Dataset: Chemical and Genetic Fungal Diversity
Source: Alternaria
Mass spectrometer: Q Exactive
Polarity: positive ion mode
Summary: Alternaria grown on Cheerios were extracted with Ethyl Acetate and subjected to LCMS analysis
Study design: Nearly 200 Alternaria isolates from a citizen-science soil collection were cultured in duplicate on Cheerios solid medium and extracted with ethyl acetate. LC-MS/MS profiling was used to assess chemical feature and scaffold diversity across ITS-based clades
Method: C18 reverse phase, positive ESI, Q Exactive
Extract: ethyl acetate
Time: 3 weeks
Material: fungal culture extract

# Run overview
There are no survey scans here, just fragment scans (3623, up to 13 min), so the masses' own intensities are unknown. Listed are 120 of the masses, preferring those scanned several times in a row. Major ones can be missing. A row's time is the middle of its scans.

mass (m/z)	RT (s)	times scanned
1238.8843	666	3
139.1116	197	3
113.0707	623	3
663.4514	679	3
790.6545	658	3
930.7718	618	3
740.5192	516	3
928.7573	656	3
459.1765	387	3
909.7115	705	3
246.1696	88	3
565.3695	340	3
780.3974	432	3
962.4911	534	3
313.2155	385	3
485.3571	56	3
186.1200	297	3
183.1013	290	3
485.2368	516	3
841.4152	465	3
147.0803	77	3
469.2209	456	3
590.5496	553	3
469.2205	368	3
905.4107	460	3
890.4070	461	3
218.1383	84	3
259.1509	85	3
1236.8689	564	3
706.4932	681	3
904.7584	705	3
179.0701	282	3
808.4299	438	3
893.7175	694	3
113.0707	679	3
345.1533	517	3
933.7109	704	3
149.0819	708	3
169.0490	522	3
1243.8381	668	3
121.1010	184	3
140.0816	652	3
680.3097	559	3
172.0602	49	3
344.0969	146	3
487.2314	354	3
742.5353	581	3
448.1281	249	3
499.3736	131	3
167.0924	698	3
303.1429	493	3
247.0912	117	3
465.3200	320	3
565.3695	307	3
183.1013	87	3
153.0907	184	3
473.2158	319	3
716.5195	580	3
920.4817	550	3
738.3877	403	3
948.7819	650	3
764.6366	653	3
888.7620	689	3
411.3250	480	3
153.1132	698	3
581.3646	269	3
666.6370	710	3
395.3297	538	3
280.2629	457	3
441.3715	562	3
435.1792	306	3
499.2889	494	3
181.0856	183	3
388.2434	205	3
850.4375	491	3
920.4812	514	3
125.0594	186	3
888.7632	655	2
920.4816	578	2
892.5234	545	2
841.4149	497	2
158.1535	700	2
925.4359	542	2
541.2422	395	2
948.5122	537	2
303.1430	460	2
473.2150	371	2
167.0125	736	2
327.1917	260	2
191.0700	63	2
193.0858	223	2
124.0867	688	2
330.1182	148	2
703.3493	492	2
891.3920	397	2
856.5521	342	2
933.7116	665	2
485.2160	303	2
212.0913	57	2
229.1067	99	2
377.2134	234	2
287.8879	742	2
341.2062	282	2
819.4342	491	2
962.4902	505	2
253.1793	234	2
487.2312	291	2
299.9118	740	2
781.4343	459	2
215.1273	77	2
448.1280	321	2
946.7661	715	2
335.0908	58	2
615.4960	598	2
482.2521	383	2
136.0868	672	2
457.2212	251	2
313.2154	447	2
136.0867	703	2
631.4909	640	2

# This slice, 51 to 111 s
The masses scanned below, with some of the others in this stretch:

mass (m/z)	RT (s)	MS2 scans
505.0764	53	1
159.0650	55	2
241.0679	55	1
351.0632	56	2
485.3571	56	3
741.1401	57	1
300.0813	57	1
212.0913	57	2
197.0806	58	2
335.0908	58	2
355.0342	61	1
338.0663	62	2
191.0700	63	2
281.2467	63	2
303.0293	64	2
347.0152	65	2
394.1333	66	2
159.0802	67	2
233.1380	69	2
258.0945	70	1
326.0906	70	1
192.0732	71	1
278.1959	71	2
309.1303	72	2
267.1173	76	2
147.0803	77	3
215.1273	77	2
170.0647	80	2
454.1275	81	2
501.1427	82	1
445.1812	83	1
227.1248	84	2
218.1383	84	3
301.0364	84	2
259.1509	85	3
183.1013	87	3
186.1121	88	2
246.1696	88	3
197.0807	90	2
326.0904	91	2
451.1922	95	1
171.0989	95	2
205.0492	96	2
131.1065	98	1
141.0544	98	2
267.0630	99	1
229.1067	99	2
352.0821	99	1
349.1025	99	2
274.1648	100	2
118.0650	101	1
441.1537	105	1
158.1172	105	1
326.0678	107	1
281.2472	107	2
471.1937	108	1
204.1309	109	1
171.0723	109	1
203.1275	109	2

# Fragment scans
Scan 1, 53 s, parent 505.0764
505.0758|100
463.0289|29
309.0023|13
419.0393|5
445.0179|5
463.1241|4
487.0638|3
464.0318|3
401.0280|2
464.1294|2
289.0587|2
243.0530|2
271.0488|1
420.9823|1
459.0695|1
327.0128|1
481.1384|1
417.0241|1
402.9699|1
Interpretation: Candidate ion formulas, none certain: C26H17O11+, score 0.88. Under C26H17O11+: peaks explained: 487.0638 C26H15O10+, 459.0695 C25H15O9+. Precursor loses C3H6 to 463.0289.

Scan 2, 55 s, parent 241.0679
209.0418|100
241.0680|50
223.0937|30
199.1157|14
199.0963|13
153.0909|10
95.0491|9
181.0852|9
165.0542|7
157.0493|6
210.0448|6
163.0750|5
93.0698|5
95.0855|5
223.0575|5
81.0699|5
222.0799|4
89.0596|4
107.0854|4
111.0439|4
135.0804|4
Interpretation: C9H14NaO6+; most likely C9H14O6 as [M+Na]+. No structure assigned. Estimated probability 0.92.
Assigned peaks:
241.0680: precursor
223.0575: C9H12NaO5+ (loss of H2O)
209.0418: C8H10NaO5+ (loss of CH4O)
165.0542: C9H9O3+
157.0493: C7H9O4+ (loss of C2H5NaO2)
111.0439: C6H7O2+ (loss of C3H7NaO4)
95.0855: C7H11+ (loss of C2H3NaO6)
95.0491: C6H7O+ (loss of C3H7NaO5)
93.0698: C7H9+ (loss of C2H5NaO6)
89.0596: C4H9O2+ (loss of C5H5NaO4)
81.0699: C6H9+ (loss of C3H5NaO6)

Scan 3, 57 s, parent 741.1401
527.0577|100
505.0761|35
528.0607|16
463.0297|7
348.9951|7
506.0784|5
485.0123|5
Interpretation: Candidate ion formulas, none certain: C36H30NaO16+, score 0.51. If right, neutral C36H30O16, [M+Na]+. Under C36H30NaO16+: fragments: 527.0577 C26H16NaO11+, 505.0761 C26H17O11+.

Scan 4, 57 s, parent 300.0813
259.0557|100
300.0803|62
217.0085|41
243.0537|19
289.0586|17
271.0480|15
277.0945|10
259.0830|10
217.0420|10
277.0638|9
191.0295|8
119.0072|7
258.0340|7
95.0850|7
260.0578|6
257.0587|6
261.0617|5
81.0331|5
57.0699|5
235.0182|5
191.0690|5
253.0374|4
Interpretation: Candidate ion formulas, none certain: C11H14N3O7+, score 0.15; C14H19ClNO2S+, score 0.09. Low-mass fragments fit 95.0850 C7H11+.

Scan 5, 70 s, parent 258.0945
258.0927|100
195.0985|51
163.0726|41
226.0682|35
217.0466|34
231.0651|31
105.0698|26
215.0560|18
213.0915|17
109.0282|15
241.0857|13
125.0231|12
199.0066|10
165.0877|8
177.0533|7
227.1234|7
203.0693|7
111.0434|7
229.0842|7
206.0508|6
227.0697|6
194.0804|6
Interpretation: Precursor loses CH4O to 226.0682. Low-mass fragments fit 105.0698 C8H9+.

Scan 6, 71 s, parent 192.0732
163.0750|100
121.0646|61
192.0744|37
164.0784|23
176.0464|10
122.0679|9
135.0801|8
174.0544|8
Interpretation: Composition C11H11O3+; not identified further. The selected precursor is its M+1 isotope peak. Estimated probability 0.98.

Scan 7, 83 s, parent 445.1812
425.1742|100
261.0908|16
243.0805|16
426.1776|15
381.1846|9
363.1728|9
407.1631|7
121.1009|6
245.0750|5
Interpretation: Precursor loses HF to 425.1742. Low-mass fragments fit 121.1009 C9H13+.

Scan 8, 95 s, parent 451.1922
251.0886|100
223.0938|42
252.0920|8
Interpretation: C21H32NaO9+; most likely C21H32O9 as [M+Na]+. No structure assigned. Estimated probability 0.91.
Assigned peaks:
251.0886: C11H16NaO5+
223.0938: C10H16NaO4+

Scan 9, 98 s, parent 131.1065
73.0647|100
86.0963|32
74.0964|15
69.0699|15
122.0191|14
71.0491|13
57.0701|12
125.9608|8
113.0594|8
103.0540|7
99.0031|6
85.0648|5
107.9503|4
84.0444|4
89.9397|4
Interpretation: Low-mass fragments fit 86.0963 C5H12N+, 74.0964 C4H12N+, 73.0647 C4H9O+, 71.0491 C4H7O+, 69.0699 C5H9+, 57.0701 C4H9+. Possible markers: 86.0963 (leucine or isoleucine immonium).

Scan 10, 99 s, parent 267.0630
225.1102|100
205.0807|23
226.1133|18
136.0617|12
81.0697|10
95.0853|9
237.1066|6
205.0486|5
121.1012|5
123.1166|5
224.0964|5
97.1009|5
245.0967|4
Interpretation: Low-mass fragments fit 95.0853 C7H11+, 81.0697 C6H9+.

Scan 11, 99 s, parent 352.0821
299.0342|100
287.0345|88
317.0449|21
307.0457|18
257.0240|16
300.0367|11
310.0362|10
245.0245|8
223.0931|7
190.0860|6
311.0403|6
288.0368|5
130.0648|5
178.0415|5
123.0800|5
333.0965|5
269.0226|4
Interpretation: Tentatively CC(=O)Nc1ccc(C(O)C(CO)NC(=O)C(Cl)Cl)cc1 (C13H16Cl2N2O4, [M+NH4]+). Estimated probability 0.65.
Ranked candidates for C13H16Cl2N2O4 [M+NH4]+:
CC(=O)Nc1ccc(C(O)C(CO)NC(=O)C(Cl)Cl)cc1 0.65
CC(=O)Nc1cccc(C(O)C(CO)NC(=O)C(Cl)Cl)c1 (in silico) 0.03
something else 0.32
Assigned peaks:
317.0449: C13H15Cl2N2O3+ (loss of H2O + NH3)
299.0342: C13H13Cl2N2O2+ (loss of 2 H2O + NH3)
287.0345: C12H13Cl2N2O2+
257.0240: C11H11Cl2N2O+
245.0245: C10H11Cl2N2O+ (loss of C3H9NO3)
190.0860: C11H12NO2+
178.0415: C10H9ClN+
130.0648: C9H8N+
123.0800: C8H11O+

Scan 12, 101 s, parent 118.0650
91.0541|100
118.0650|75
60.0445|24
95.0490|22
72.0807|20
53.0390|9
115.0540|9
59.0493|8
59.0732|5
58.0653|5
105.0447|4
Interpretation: Best ion formula, uncertain: C8H8N+. This scan alone may not settle the call. Estimated probability 0.73.
Assigned peaks:
118.0650: precursor
91.0541: C7H7+ (loss of HCN)
53.0390: C4H5+ (loss of C4H3N)

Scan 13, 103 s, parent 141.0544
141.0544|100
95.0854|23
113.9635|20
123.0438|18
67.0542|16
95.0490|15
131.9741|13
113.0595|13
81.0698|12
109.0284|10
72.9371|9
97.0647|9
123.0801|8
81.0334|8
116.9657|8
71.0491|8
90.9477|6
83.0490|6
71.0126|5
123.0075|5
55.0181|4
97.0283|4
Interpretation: Precursor loses H2O to 123.0438, CO to 113.0595, CH2O2 to 95.0490, C2H2O3 to 67.0542. Low-mass fragments fit 123.0438 C7H7O2+, 113.0595 C6H9O2+, 109.0284 C6H5O2+, 97.0647 C6H9O+, 97.0283 C5H5O2+, 95.0490 C6H7O+, 83.0490 C5H7O+, 81.0698 C6H9+, 81.0334 C5H5O+, 71.0491 C4H7O+, 71.0126 C3H3O2+, 67.0542 C5H7+, 55.0181 C3H3O+.

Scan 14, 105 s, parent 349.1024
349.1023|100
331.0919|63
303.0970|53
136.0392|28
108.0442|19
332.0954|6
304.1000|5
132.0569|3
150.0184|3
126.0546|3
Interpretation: Composition C16H17N2O7+; not identified further. Estimated probability 0.99.
Assigned peaks:
349.1023: precursor
331.0919: C16H15N2O6+ (loss of H2O)
303.0970: C15H15N2O5+ (loss of CH2O2)
150.0184: C7H4NO3+ (loss of C9H13NO4)
136.0392: C7H6NO2+
126.0546: C6H8NO2+
108.0442: C6H6NO+

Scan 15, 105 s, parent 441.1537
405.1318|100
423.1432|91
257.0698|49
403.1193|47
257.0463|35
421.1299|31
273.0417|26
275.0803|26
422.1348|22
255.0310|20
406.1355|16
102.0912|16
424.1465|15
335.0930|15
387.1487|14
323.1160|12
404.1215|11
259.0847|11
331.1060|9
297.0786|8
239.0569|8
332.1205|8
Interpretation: Candidate ion formulas, none certain: C21H27N2NaO5P+, score 0.11. Precursor loses H2O to 423.1432, 2 H2O to 405.1318. Low-mass fragments fit 102.0912 C5H12NO+.

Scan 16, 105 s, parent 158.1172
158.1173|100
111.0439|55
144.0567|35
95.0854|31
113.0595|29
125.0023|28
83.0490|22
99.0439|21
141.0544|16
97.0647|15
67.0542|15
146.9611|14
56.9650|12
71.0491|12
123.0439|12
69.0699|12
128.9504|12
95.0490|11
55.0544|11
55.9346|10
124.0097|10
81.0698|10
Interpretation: Composition C8H16NO2+; not identified further.

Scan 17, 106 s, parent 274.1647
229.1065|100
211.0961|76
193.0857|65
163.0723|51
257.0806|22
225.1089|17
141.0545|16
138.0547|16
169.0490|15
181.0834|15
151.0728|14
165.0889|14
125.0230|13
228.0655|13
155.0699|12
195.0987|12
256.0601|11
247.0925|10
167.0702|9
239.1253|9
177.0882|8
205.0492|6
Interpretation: Best ion formula, uncertain: C13H24NO5+. Estimated probability 0.79.
Assigned peaks:
229.1065: C11H17O5+ (loss of C2H7N)
211.0961: C11H15O4+
193.0857: C11H13O3+
155.0699: C8H11O3+ (loss of C5H13NO2)
141.0545: C7H9O3+ (loss of C6H15NO2)
125.0230: C6H5O3+

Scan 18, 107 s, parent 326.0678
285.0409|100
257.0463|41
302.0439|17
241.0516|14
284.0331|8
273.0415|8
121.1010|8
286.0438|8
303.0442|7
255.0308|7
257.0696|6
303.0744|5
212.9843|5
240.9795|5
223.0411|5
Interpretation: Likely iron adduct ion: FeC13H20NO5+. Estimated probability 0.72.

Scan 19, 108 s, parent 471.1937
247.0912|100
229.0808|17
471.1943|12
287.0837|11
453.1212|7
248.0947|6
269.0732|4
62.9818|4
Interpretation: No confident match or formula.

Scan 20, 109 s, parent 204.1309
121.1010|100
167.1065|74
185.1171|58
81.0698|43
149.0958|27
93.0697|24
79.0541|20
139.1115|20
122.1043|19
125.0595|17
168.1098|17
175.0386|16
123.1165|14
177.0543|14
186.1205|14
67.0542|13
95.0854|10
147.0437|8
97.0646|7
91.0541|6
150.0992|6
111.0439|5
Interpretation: C10H19O4+; most likely C10H18O4 as [M+H]+. No structure assigned. The selected precursor is its M+1 isotope peak. Estimated probability 0.85.

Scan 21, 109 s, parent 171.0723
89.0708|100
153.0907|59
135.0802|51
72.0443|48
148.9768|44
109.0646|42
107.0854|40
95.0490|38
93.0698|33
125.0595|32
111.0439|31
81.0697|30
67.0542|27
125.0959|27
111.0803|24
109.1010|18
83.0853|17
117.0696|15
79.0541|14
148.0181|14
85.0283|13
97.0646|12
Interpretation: Low-mass fragments fit 125.0959 C8H13O+, 111.0803 C7H11O+, 109.1010 C8H13+, 109.0646 C7H9O+, 107.0854 C8H11+, 97.0646 C6H9O+, 95.0490 C6H7O+, 93.0698 C7H9+, 89.0708 C3H9N2O+, 72.0443 C3H6NO+.

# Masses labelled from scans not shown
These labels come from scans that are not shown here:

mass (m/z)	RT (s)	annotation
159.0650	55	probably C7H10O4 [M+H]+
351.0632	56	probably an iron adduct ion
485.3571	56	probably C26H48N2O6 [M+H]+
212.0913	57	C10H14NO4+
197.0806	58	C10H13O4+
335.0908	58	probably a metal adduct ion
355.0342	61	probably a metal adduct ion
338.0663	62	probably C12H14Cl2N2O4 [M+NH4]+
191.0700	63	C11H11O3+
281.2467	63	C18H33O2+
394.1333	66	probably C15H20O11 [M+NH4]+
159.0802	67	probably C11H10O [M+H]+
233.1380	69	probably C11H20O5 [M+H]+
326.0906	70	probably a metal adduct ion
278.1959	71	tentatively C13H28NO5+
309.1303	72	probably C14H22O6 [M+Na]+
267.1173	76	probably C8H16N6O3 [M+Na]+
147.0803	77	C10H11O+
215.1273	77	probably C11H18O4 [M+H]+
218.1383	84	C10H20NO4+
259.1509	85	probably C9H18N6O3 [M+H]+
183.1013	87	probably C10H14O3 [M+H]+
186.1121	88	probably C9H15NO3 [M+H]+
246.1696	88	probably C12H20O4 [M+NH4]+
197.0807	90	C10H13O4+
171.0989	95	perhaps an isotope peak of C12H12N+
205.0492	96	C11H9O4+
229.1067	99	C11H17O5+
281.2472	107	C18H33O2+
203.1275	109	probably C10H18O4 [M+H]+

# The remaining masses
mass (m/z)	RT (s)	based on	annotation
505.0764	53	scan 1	no label
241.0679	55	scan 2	probably C9H14O6 [M+Na]+
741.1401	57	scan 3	no label
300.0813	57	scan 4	no label
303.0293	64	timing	probably [M+H-H2O]+ of the molecule that gives 338.0663 (C12H14Cl2N2O4)
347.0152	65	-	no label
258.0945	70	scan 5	no label
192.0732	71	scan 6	perhaps an isotope peak of C11H11O3+
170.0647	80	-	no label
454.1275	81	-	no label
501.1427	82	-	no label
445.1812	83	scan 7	no label
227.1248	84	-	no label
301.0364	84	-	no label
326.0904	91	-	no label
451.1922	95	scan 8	probably C21H32O9 [M+Na]+
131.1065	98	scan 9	no label
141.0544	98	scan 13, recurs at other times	no label (perhaps background, or a peak's tail)
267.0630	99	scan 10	no label
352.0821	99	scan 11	tentatively CC(=O)Nc1ccc(C(O)C(CO)NC(=O)C(Cl)Cl)cc1, C13H16Cl2N2O4 [M+NH4]+
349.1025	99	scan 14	C16H17N2O7+
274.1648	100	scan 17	tentatively C13H24NO5+
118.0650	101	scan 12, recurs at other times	tentatively C8H8N+ (perhaps background, or a peak's tail)
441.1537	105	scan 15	no label
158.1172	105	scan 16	probably C8H16NO2+
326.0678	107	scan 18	probably an iron adduct ion
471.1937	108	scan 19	no label
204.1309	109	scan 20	perhaps an isotope peak of C10H19O4+
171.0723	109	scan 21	no label

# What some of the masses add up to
- At 62 s, 2 masses probably come from one molecule, C12H14Cl2N2O4: 338.0663 [M+NH4]+ and 303.0293 [M+H-H2O]+.